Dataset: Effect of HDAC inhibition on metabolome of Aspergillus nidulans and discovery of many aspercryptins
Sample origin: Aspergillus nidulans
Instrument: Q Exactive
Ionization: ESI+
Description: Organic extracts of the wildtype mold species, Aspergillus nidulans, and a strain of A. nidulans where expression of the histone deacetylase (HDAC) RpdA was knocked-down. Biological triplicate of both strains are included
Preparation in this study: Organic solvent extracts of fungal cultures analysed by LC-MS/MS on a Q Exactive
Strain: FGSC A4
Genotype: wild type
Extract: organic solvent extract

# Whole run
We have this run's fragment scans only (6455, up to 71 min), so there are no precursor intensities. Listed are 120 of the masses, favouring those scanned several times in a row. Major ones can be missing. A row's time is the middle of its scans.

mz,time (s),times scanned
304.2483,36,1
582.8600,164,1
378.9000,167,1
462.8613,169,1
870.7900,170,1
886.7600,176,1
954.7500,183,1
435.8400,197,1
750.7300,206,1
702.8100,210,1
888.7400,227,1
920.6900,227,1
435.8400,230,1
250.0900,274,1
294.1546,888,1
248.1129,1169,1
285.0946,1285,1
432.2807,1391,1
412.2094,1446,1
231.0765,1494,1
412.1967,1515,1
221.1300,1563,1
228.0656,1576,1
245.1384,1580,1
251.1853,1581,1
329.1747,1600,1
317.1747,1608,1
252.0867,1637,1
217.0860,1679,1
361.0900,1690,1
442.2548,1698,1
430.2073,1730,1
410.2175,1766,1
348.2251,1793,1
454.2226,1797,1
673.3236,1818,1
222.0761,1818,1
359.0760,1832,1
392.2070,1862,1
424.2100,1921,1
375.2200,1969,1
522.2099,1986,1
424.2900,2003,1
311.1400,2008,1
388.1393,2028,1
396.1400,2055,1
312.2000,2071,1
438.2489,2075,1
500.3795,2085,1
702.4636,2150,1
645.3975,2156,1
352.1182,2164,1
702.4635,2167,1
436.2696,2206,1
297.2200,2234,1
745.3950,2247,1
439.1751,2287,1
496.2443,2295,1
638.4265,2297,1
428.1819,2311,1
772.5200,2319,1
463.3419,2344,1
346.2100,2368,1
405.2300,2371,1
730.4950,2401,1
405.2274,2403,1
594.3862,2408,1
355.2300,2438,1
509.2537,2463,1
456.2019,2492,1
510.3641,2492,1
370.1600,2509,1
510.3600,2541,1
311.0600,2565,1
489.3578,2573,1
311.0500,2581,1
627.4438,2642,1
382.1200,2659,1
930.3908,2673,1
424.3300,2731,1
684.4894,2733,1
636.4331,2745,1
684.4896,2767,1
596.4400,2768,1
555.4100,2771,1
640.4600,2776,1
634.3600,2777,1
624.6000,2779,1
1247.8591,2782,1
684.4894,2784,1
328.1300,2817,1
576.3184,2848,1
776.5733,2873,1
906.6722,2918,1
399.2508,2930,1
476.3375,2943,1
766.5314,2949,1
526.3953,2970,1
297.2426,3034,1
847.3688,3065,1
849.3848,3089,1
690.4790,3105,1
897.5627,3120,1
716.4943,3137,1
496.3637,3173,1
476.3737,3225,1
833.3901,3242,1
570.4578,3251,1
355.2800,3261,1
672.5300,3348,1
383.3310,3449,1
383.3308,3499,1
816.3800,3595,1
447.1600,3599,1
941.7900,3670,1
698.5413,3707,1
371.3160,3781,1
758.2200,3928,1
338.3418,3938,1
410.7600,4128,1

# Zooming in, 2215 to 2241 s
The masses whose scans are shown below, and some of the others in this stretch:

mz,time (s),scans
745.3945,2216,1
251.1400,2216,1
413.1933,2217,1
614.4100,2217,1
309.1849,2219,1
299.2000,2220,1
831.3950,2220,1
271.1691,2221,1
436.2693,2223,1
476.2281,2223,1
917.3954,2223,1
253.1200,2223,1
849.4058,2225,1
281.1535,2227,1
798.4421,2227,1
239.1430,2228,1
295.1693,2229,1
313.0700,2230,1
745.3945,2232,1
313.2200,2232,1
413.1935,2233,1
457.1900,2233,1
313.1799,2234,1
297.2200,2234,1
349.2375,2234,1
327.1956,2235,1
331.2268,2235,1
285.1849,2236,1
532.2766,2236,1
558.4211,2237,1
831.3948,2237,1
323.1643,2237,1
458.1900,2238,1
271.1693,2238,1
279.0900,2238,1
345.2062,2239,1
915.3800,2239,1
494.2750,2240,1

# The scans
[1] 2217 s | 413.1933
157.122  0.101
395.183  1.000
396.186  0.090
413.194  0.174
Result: Ion C22H30NaO6+, likely [M+Na]+ of C22H30O6; structure open.
Annotated peaks: m/z 157.122 C9H17O2+ | m/z 395.183 C22H28NaO5+ (loss of H2O) | m/z 413.194 precursor

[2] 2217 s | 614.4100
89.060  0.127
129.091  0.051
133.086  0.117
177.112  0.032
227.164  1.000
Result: Ion C29H60NO12+, likely [M+NH4]+ of C29H56O12; structure open.
Annotated peaks: m/z 89.060 C4H9O2+ | m/z 129.091 C7H13O2+ | m/z 133.086 C6H13O3+ | m/z 227.164 C13H23O3+

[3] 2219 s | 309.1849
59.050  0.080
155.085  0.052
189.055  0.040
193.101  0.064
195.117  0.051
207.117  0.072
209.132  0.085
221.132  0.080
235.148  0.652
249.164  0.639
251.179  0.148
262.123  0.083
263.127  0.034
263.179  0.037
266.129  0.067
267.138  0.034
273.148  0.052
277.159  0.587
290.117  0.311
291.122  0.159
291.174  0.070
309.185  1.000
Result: The ion is C21H25O2+.
Annotated peaks: m/z 59.050 C3H7O+ | m/z 155.085 C12H11+ | m/z 193.101 C15H13+ | m/z 195.117 C15H15+ | m/z 207.117 C16H15+ | m/z 209.132 C16H17+ | m/z 221.132 C17H17+ (loss of C4H8O2) | m/z 235.148 C18H19+ (loss of C3H6O2) | m/z 249.164 C19H21+ (loss of C2H4O2) | m/z 251.179 C19H23+ (loss of C2H2O2) | m/z 263.179 C20H23+ (loss of CH2O2) | m/z 267.138 C18H19O2+ (loss of C3H6) | m/z 277.159 C20H21O+ (loss of CH4O) | m/z 291.174 C21H23O+ (loss of H2O) | m/z 309.185 precursor

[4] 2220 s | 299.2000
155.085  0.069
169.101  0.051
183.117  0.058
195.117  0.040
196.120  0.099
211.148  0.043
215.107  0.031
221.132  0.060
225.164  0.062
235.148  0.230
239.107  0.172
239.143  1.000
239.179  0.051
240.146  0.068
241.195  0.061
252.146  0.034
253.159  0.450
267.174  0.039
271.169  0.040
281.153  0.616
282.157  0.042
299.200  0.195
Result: Ion formula probably C20H27O2+.
Annotated peaks: m/z 155.085 C12H11+ | m/z 169.101 C13H13+ | m/z 183.117 C14H15+ | m/z 195.117 C15H15+ | m/z 211.148 C16H19+ (loss of C4H8O2) | m/z 221.132 C17H17+ | m/z 225.164 C17H21+ (loss of C3H6O2) | m/z 235.148 C18H19+ | m/z 239.143 C17H19O+ (loss of C3H8O) | m/z 239.179 C18H23+ (loss of C2H4O2) | m/z 241.195 C18H25+ (loss of C2H2O2) | m/z 253.159 C18H21O+ (loss of C2H6O) | m/z 299.200 precursor

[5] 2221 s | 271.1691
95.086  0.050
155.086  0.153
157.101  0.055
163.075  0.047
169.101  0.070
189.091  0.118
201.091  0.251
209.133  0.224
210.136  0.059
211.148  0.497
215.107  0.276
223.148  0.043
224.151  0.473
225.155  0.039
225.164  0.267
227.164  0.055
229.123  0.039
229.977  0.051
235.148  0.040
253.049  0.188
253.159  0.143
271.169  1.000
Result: Ion C18H23O2+, likely [M+H]+ of C18H22O2; structure open.
Annotated peaks: m/z 95.086 C7H11+ | m/z 155.086 C12H11+ | m/z 157.101 C12H13+ | m/z 163.075 C10H11O2+ | m/z 169.101 C13H13+ | m/z 189.091 C12H13O2+ (loss of C6H10) | m/z 201.091 C13H13O2+ (loss of C5H10) | m/z 209.133 C16H17+ (loss of C2H6O2) | m/z 211.148 C16H19+ (loss of C2H4O2) | m/z 215.107 C14H15O2+ (loss of C4H8) | m/z 223.148 C17H19+ (loss of CH4O2) | m/z 225.164 C17H21+ (loss of CH2O2) | m/z 229.123 C15H17O2+ (loss of C3H6) | m/z 235.148 C18H19+ (loss of 2 H2O) | m/z 253.159 C18H21O+ (loss of H2O) | m/z 271.169 precursor

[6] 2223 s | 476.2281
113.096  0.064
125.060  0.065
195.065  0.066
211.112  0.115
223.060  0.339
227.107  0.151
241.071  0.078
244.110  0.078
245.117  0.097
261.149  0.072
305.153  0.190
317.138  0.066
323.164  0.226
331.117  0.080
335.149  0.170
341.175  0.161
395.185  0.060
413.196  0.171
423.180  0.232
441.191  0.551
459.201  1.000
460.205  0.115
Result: Ion C25H34NO8+, likely [M+NH4]+ of C25H30O8; structure open.
Annotated peaks: m/z 113.096 C7H13O+ | m/z 125.060 C7H9O2+ | m/z 195.065 C10H11O4+ | m/z 211.112 C15H15O+ | m/z 223.060 C11H11O5+ | m/z 227.107 C15H15O2+ | m/z 241.071 C11H13O6+ | m/z 245.117 C15H17O3+ | m/z 261.149 C16H21O3+ | m/z 317.138 C18H21O5+ | m/z 323.164 C21H23O3+ | m/z 331.117 C18H19O6+ | m/z 335.149 C18H23O6+ | m/z 341.175 C21H25O4+ | m/z 395.185 C24H27O5+ | m/z 413.196 C24H29O6+ (loss of CH5NO2) | m/z 423.180 C25H27O6+ (loss of 2 H2O + NH3) | m/z 441.191 C25H29O7+ (loss of H2O + NH3) | m/z 459.201 C25H31O8+ (loss of NH3)

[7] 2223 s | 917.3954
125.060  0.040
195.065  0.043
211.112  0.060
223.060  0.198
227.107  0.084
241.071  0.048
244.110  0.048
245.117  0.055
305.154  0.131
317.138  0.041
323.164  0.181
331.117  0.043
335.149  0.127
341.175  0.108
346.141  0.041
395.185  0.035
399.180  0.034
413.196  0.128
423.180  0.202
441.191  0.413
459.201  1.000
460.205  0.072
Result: Elutes with scan 6, and together they fit one molecule, C25H30O8, as [M+NH4]+ there and [2M+H]+ here. The ion is then C50H61O16+.
Annotated peaks: m/z 125.060 C7H9O2+ | m/z 195.065 C10H11O4+ | m/z 211.112 C15H15O+ | m/z 223.060 C11H11O5+ | m/z 227.107 C15H15O2+ | m/z 241.071 C11H13O6+ | m/z 245.117 C15H17O3+ | m/z 305.154 C21H21O2+ | m/z 317.138 C18H21O5+ | m/z 323.164 C21H23O3+ | m/z 331.117 C18H19O6+ | m/z 335.149 C18H23O6+ | m/z 341.175 C21H25O4+ | m/z 413.196 C24H29O6+ | m/z 423.180 C25H27O6+ | m/z 441.191 C25H29O7+ | m/z 459.201 C25H31O8+

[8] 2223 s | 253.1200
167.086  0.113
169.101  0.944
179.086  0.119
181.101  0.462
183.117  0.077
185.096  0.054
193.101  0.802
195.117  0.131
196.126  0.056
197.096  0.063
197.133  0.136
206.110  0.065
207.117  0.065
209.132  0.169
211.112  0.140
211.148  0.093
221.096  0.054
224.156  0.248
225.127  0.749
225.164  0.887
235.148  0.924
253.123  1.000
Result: Ion formula probably C17H17O2+.
Annotated peaks: m/z 167.086 C13H11+ (loss of C4H6O2) | m/z 169.101 C13H13+ (loss of C4H4O2) | m/z 179.086 C14H11+ (loss of C3H6O2) | m/z 181.101 C14H13+ (loss of C3H4O2) | m/z 183.117 C14H15+ (loss of C3H2O2) | m/z 185.096 C13H13O+ (loss of C4H4O) | m/z 193.101 C15H13+ (loss of C2H4O2) | m/z 195.117 C15H15+ (loss of C2H2O2) | m/z 197.096 C14H13O+ (loss of C3H4O) | m/z 197.133 C15H17+ (loss of C2O2) | m/z 207.117 C16H15+ (loss of CH2O2) | m/z 209.132 C16H17+ (loss of CO2) | m/z 211.112 C15H15O+ (loss of C2H2O) | m/z 221.096 C16H13O+ (loss of CH4O) | m/z 225.127 C16H17O+ (loss of CO) | m/z 253.123 precursor

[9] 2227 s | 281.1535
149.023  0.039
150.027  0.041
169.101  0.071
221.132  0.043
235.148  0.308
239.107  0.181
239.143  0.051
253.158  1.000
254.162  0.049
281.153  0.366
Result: The ion is C19H21O2+.
Annotated peaks: m/z 169.101 C13H13+ | m/z 221.132 C17H17+ (loss of C2H4O2) | m/z 235.148 C18H19+ (loss of CH2O2) | m/z 239.107 C16H15O2+ (loss of C3H6) | m/z 239.143 C17H19O+ (loss of C2H2O) | m/z 253.158 C18H21O+ (loss of CO) | m/z 281.153 precursor

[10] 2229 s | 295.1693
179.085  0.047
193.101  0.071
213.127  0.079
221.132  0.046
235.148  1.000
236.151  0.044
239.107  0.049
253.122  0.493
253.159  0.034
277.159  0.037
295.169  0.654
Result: The ion is C20H23O2+.
Annotated peaks: m/z 179.085 C14H11+ | m/z 193.101 C15H13+ | m/z 213.127 C15H17O+ (loss of C5H6O) | m/z 221.132 C17H17+ (loss of C3H6O2) | m/z 235.148 C18H19+ (loss of C2H4O2) | m/z 239.107 C16H15O2+ (loss of C4H8) | m/z 253.122 C17H17O2+ (loss of C3H6) | m/z 295.169 precursor

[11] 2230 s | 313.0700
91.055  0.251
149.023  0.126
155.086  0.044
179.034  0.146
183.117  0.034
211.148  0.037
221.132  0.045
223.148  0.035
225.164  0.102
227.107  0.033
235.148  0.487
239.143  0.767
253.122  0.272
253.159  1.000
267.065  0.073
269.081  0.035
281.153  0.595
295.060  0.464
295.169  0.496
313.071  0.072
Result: Ion formula probably C17H13O6+. The call may need more than this one scan. Much of the strong signal is not assigned to this ion.

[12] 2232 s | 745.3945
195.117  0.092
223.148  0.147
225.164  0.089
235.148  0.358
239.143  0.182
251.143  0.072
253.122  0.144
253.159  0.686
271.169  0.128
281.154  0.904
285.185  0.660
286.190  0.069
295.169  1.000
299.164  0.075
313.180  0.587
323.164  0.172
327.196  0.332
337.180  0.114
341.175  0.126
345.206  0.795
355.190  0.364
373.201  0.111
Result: Ion formula probably C44H57O10+.
Annotated peaks: m/z 195.117 C15H15+ | m/z 223.148 C17H19+ | m/z 225.164 C17H21+ | m/z 235.148 C18H19+ | m/z 239.143 C17H19O+ | m/z 251.143 C18H19O+ | m/z 253.122 C17H17O2+ | m/z 253.159 C18H21O+ | m/z 271.169 C18H23O2+ | m/z 281.154 C19H21O2+ | m/z 285.185 C19H25O2+ | m/z 295.169 C20H23O2+ | m/z 299.164 C19H23O3+ | m/z 313.180 C20H25O3+ | m/z 323.164 C21H23O3+ | m/z 327.196 C21H27O3+ | m/z 337.180 C22H25O3+ | m/z 341.175 C21H25O4+ | m/z 345.206 C21H29O4+ | m/z 355.190 C22H27O4+ | m/z 373.201 C22H29O5+

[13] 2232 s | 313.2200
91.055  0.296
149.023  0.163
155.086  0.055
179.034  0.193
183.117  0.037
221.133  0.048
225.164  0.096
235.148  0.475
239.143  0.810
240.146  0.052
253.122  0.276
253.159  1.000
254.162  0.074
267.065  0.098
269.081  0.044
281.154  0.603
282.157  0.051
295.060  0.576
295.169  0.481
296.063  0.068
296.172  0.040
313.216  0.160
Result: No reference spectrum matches. No confident formula. Fragments with one fitting formula: 91.055 C7H7+. Commonly read as 91.055 (benzyl or tropylium), though other structures fit.

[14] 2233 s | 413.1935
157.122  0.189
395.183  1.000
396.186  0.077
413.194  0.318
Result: Ion C22H30NaO6+, likely [M+Na]+ of C22H30O6; structure open.
Annotated peaks: m/z 157.122 C9H17O2+ | m/z 395.183 C22H28NaO5+ (loss of H2O) | m/z 413.194 precursor

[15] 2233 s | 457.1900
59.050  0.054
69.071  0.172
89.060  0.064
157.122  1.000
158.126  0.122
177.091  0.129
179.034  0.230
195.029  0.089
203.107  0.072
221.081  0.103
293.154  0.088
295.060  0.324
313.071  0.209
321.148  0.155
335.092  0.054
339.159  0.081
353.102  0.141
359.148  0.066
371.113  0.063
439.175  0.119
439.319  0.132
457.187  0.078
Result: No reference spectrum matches. Formula candidates: C23H29N4O4S+ 0.26. Fragments with one fitting formula: 89.060 C4H9O2+, 69.071 C5H9+, 59.050 C3H7O+.

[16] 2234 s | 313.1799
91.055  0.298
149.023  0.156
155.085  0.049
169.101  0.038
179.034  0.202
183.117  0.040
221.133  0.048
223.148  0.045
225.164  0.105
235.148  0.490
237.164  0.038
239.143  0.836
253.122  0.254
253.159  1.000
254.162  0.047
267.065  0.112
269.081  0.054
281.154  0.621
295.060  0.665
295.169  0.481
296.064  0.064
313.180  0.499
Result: Ion C20H25O3+, likely [M+H]+ of C20H24O3; structure open.
Annotated peaks: m/z 91.055 C7H7+ | m/z 149.023 C8H5O3+ | m/z 155.085 C12H11+ | m/z 221.133 C17H17+ (loss of C3H8O3) | m/z 223.148 C17H19+ (loss of C3H6O3) | m/z 225.164 C17H21+ (loss of C3H4O3) | m/z 235.148 C18H19+ (loss of C2H6O3) | m/z 239.143 C17H19O+ (loss of C3H6O2) | m/z 253.122 C17H17O2+ (loss of C3H8O) | m/z 253.159 C18H21O+ (loss of C2H4O2) | m/z 281.154 C19H21O2+ (loss of CH4O) | m/z 295.169 C20H23O2+ (loss of H2O) | m/z 313.180 precursor

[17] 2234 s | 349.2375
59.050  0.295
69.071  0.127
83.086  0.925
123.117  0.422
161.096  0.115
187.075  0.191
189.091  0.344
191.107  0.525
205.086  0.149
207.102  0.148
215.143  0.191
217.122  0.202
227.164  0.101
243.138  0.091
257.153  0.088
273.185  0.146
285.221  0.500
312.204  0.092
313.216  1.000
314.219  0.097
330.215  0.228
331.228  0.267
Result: The ion is C21H33O4+.
Annotated peaks: m/z 59.050 C3H7O+ | m/z 69.071 C5H9+ | m/z 83.086 C6H11+ | m/z 123.117 C9H15+ | m/z 161.096 C11H13O+ | m/z 187.075 C12H11O2+ | m/z 189.091 C12H13O2+ | m/z 191.107 C12H15O2+ | m/z 205.086 C12H13O3+ | m/z 207.102 C12H15O3+ | m/z 215.143 C15H19O+ | m/z 217.122 C14H17O2+ | m/z 227.164 C13H23O3+ | m/z 273.185 C18H25O2+ (loss of C3H8O2) | m/z 285.221 C20H29O+ (loss of CH2O2 + H2O) | m/z 313.216 C21H29O2+ (loss of 2 H2O) | m/z 331.228 C21H31O3+ (loss of H2O)

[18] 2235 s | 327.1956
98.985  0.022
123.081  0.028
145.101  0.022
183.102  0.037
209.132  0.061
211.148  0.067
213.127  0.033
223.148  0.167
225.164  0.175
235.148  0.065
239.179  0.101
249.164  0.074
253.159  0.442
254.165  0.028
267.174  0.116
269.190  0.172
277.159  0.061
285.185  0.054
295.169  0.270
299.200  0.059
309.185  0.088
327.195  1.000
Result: The ion is C21H27O3+.
Annotated peaks: m/z 123.081 C8H11O+ | m/z 145.101 C11H13+ | m/z 183.102 C10H15O3+ | m/z 209.132 C16H17+ | m/z 211.148 C16H19+ | m/z 213.127 C15H17O+ | m/z 223.148 C17H19+ | m/z 225.164 C17H21+ | m/z 235.148 C18H19+ (loss of C3H8O3) | m/z 239.179 C18H23+ (loss of C3H4O3) | m/z 249.164 C19H21+ (loss of C2H6O3) | m/z 253.159 C18H21O+ (loss of C3H6O2) | m/z 267.174 C19H23O+ (loss of C2H4O2) | m/z 269.190 C19H25O+ (loss of C2H2O2) | m/z 277.159 C20H21O+ | m/z 285.185 C19H25O2+ (loss of C2H2O) | m/z 295.169 C20H23O2+ (loss of CH4O) | m/z 299.200 C20H27O2+ (loss of CO) | m/z 309.185 C21H25O2+ (loss of H2O) | m/z 327.195 precursor

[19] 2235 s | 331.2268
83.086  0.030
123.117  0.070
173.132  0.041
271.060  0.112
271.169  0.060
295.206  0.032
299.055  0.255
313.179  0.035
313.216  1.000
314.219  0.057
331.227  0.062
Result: Ion C21H31O3+, likely [M+H]+ of C21H30O3; structure open.
Annotated peaks: m/z 123.117 C9H15+ | m/z 173.132 C13H17+ | m/z 271.169 C18H23O2+ (loss of C3H8O) | m/z 313.216 C21H29O2+ (loss of H2O) | m/z 331.227 precursor

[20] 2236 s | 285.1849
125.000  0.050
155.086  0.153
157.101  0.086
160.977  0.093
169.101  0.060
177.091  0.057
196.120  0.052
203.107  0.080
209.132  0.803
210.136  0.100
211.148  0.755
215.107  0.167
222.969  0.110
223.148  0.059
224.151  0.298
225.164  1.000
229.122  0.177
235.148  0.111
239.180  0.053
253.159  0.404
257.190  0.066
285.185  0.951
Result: The ion is C19H25O2+.
Annotated peaks: m/z 155.086 C12H11+ | m/z 157.101 C12H13+ | m/z 169.101 C13H13+ | m/z 177.091 C11H13O2+ | m/z 203.107 C13H15O2+ (loss of C6H10) | m/z 209.132 C16H17+ (loss of C3H8O2) | m/z 211.148 C16H19+ (loss of C3H6O2) | m/z 215.107 C14H15O2+ (loss of C5H10) | m/z 223.148 C17H19+ (loss of C2H6O2) | m/z 225.164 C17H21+ (loss of C2H4O2) | m/z 229.122 C15H17O2+ (loss of C4H8) | m/z 235.148 C18H19+ | m/z 239.180 C18H23+ (loss of CH2O2) | m/z 253.159 C18H21O+ (loss of CH4O) | m/z 257.190 C18H25O+ (loss of CO) | m/z 285.185 precursor

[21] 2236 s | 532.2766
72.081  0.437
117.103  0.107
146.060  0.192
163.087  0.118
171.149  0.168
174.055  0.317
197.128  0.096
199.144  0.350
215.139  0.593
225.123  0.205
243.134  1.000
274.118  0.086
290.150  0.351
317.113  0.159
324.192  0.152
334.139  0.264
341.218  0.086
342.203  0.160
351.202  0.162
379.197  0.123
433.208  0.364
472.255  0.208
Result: Ion formula probably C26H38N5O7+.
Annotated peaks: m/z 72.081 C4H10N+ | m/z 117.103 C5H13N2O+ | m/z 146.060 C9H8NO+ | m/z 163.087 C9H11N2O+ | m/z 171.149 C9H19N2O+ | m/z 174.055 C10H8NO2+ | m/z 197.128 C10H17N2O2+ | m/z 199.144 C10H19N2O2+ | m/z 215.139 C10H19N2O3+ | m/z 225.123 C11H17N2O3+ | m/z 243.134 C11H19N2O4+ | m/z 274.118 C14H16N3O3+ | m/z 290.150 C15H20N3O3+ | m/z 324.192 C16H26N3O4+ | m/z 334.139 C16H20N3O5+ | m/z 341.218 C16H29N4O4+ | m/z 342.203 C16H28N3O5+ | m/z 351.202 C17H27N4O4+ | m/z 379.197 C18H27N4O5+ | m/z 433.208 C21H29N4O6+ (loss of C5H9NO) | m/z 472.255 C24H34N5O5+ (loss of C2H4O2)

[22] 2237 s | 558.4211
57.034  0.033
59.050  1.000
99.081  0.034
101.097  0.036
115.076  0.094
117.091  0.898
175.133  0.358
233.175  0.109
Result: Best structure, with high confidence: PPG (9), CC(O)COC(C)COC(C)COC(C)COC(C)COC(C)COC(C)COC(C)COC(C)CO (C27H56O10, [M+NH4]+). Likely class: Organooxygen compounds.
Annotated peaks: m/z 59.050 C3H7O+ | m/z 115.076 C6H11O2+ | m/z 117.091 C6H13O2+ | m/z 175.133 C9H19O3+ | m/z 233.175 C12H25O4+
Ranked candidates for C27H56O10 [M+NH4]+: 96% PPG (9), CC(O)COC(C)COC(C)COC(C)COC(C)COC(C)COC(C)COC(C)COC(C)CO | 4% none of these

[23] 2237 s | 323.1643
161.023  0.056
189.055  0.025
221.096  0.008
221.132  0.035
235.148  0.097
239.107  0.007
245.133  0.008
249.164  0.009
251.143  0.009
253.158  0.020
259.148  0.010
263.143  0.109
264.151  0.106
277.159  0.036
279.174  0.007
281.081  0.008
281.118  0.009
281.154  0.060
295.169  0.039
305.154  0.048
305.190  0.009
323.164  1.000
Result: The ion is C21H23O3+.
Annotated peaks: m/z 161.023 C9H5O3+ | m/z 189.055 C11H9O3+ | m/z 221.096 C16H13O+ | m/z 221.132 C17H17+ | m/z 235.148 C18H19+ (loss of C3H4O3) | m/z 239.107 C16H15O2+ (loss of C5H8O) | m/z 245.133 C19H17+ (loss of C2H6O3) | m/z 249.164 C19H21+ (loss of C2H2O3) | m/z 251.143 C18H19O+ (loss of C3H4O2) | m/z 253.158 C18H21O+ (loss of C3H2O2) | m/z 259.148 C20H19+ (loss of CH2O2 + H2O) | m/z 263.143 C19H19O+ (loss of C2H4O2) | m/z 264.151 C19H20O+• | m/z 277.159 C20H21O+ (loss of CH2O2) | m/z 279.174 C20H23O+ (loss of CO2) | m/z 281.118 C18H17O3+ (loss of C3H6) | m/z 281.154 C19H21O2+ (loss of C2H2O) | m/z 295.169 C20H23O2+ (loss of CO) | m/z 305.154 C21H21O2+ (loss of H2O) | m/z 323.164 precursor

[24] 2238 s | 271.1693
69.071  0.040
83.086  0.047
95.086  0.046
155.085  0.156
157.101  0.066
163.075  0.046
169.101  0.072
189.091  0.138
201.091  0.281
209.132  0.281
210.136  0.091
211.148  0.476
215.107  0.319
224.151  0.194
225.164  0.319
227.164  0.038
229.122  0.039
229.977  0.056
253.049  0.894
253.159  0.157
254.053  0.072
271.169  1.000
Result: Ion C18H23O2+, likely [M+H]+ of C18H22O2; structure open.
Annotated peaks: m/z 69.071 C5H9+ | m/z 83.086 C6H11+ | m/z 95.086 C7H11+ | m/z 155.085 C12H11+ | m/z 157.101 C12H13+ | m/z 163.075 C10H11O2+ | m/z 169.101 C13H13+ | m/z 189.091 C12H13O2+ (loss of C6H10) | m/z 201.091 C13H13O2+ (loss of C5H10) | m/z 209.132 C16H17+ (loss of C2H6O2) | m/z 211.148 C16H19+ (loss of C2H4O2) | m/z 215.107 C14H15O2+ (loss of C4H8) | m/z 225.164 C17H21+ (loss of CH2O2) | m/z 229.122 C15H17O2+ (loss of C3H6) | m/z 253.159 C18H21O+ (loss of H2O) | m/z 271.169 precursor

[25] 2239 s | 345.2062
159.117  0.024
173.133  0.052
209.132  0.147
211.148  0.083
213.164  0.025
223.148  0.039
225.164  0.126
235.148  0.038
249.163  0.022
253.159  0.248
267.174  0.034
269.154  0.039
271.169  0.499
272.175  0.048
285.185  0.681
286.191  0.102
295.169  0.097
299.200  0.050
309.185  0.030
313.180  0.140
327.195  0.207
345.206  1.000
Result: The ion is C21H29O4+.
Annotated peaks: m/z 173.133 C13H17+ | m/z 209.132 C16H17+ | m/z 211.148 C16H19+ | m/z 223.148 C17H19+ | m/z 225.164 C17H21+ | m/z 235.148 C18H19+ | m/z 253.159 C18H21O+ (loss of C3H8O3) | m/z 267.174 C19H23O+ (loss of C2H6O3) | m/z 269.154 C18H21O2+ (loss of C3H8O2) | m/z 271.169 C18H23O2+ (loss of C3H6O2) | m/z 285.185 C19H25O2+ (loss of C2H4O2) | m/z 295.169 C20H23O2+ | m/z 299.200 C20H27O2+ (loss of CH2O2) | m/z 309.185 C21H25O2+ (loss of 2 H2O) | m/z 313.180 C20H25O3+ (loss of CH4O) | m/z 327.195 C21H27O3+ (loss of H2O) | m/z 345.206 precursor

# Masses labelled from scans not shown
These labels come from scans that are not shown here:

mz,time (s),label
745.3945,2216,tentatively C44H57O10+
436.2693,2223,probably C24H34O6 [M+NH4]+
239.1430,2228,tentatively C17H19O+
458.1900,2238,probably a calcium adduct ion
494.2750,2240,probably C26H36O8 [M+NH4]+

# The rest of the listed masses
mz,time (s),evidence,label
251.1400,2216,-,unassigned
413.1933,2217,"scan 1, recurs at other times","probably C22H30O6 [M+Na]+ (perhaps background, or a peak's tail)"
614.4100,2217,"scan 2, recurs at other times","probably C29H56O12 [M+NH4]+ (perhaps background, or a peak's tail)"
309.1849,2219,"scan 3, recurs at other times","C21H25O2+ (perhaps background, or a peak's tail)"
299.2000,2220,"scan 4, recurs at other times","tentatively C20H27O2+ (perhaps background, or a peak's tail)"
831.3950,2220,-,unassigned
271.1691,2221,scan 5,probably C18H22O2 [M+H]+
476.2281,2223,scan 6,probably C25H30O8 [M+NH4]+
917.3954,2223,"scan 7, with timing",probably [2M+H]+ of the molecule that gives 476.2281 (C25H30O8)
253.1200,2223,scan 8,tentatively C17H17O2+
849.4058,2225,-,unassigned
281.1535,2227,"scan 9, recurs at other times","C19H21O2+ (perhaps background, or a peak's tail)"
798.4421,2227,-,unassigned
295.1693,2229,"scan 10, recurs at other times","C20H23O2+ (perhaps background, or a peak's tail)"
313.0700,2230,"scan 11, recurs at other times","tentatively C17H13O6+ (the spectrum may be mixed) (perhaps background, or a peak's tail)"
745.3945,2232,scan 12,tentatively C44H57O10+
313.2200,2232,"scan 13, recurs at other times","unassigned (perhaps background, or a peak's tail)"
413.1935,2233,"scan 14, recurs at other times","probably C22H30O6 [M+Na]+ (perhaps background, or a peak's tail)"
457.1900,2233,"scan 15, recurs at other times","unassigned (perhaps background, or a peak's tail)"
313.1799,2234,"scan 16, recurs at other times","probably C20H24O3 [M+H]+ (perhaps background, or a peak's tail)"
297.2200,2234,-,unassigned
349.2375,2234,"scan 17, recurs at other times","C21H33O4+ (perhaps background, or a peak's tail)"
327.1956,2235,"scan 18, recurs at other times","C21H27O3+ (perhaps background, or a peak's tail)"
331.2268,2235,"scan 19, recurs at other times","probably C21H30O3 [M+H]+ (perhaps background, or a peak's tail)"
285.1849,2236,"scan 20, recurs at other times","C19H25O2+ (perhaps background, or a peak's tail)"
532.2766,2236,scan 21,tentatively C26H38N5O7+
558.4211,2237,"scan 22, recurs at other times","PPG (9), C27H56O10 [M+NH4]+, usually a lab contaminant (perhaps background, or a peak's tail)"
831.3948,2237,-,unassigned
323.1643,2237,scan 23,C21H23O3+
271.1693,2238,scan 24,probably C18H22O2 [M+H]+
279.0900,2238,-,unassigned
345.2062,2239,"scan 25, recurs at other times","C21H29O4+ (perhaps background, or a peak's tail)"
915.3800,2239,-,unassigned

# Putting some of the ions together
- At 2223 s, 2 masses probably come from one molecule, C25H30O8: 476.2281 [M+NH4]+ and 917.3954 [2M+H]+.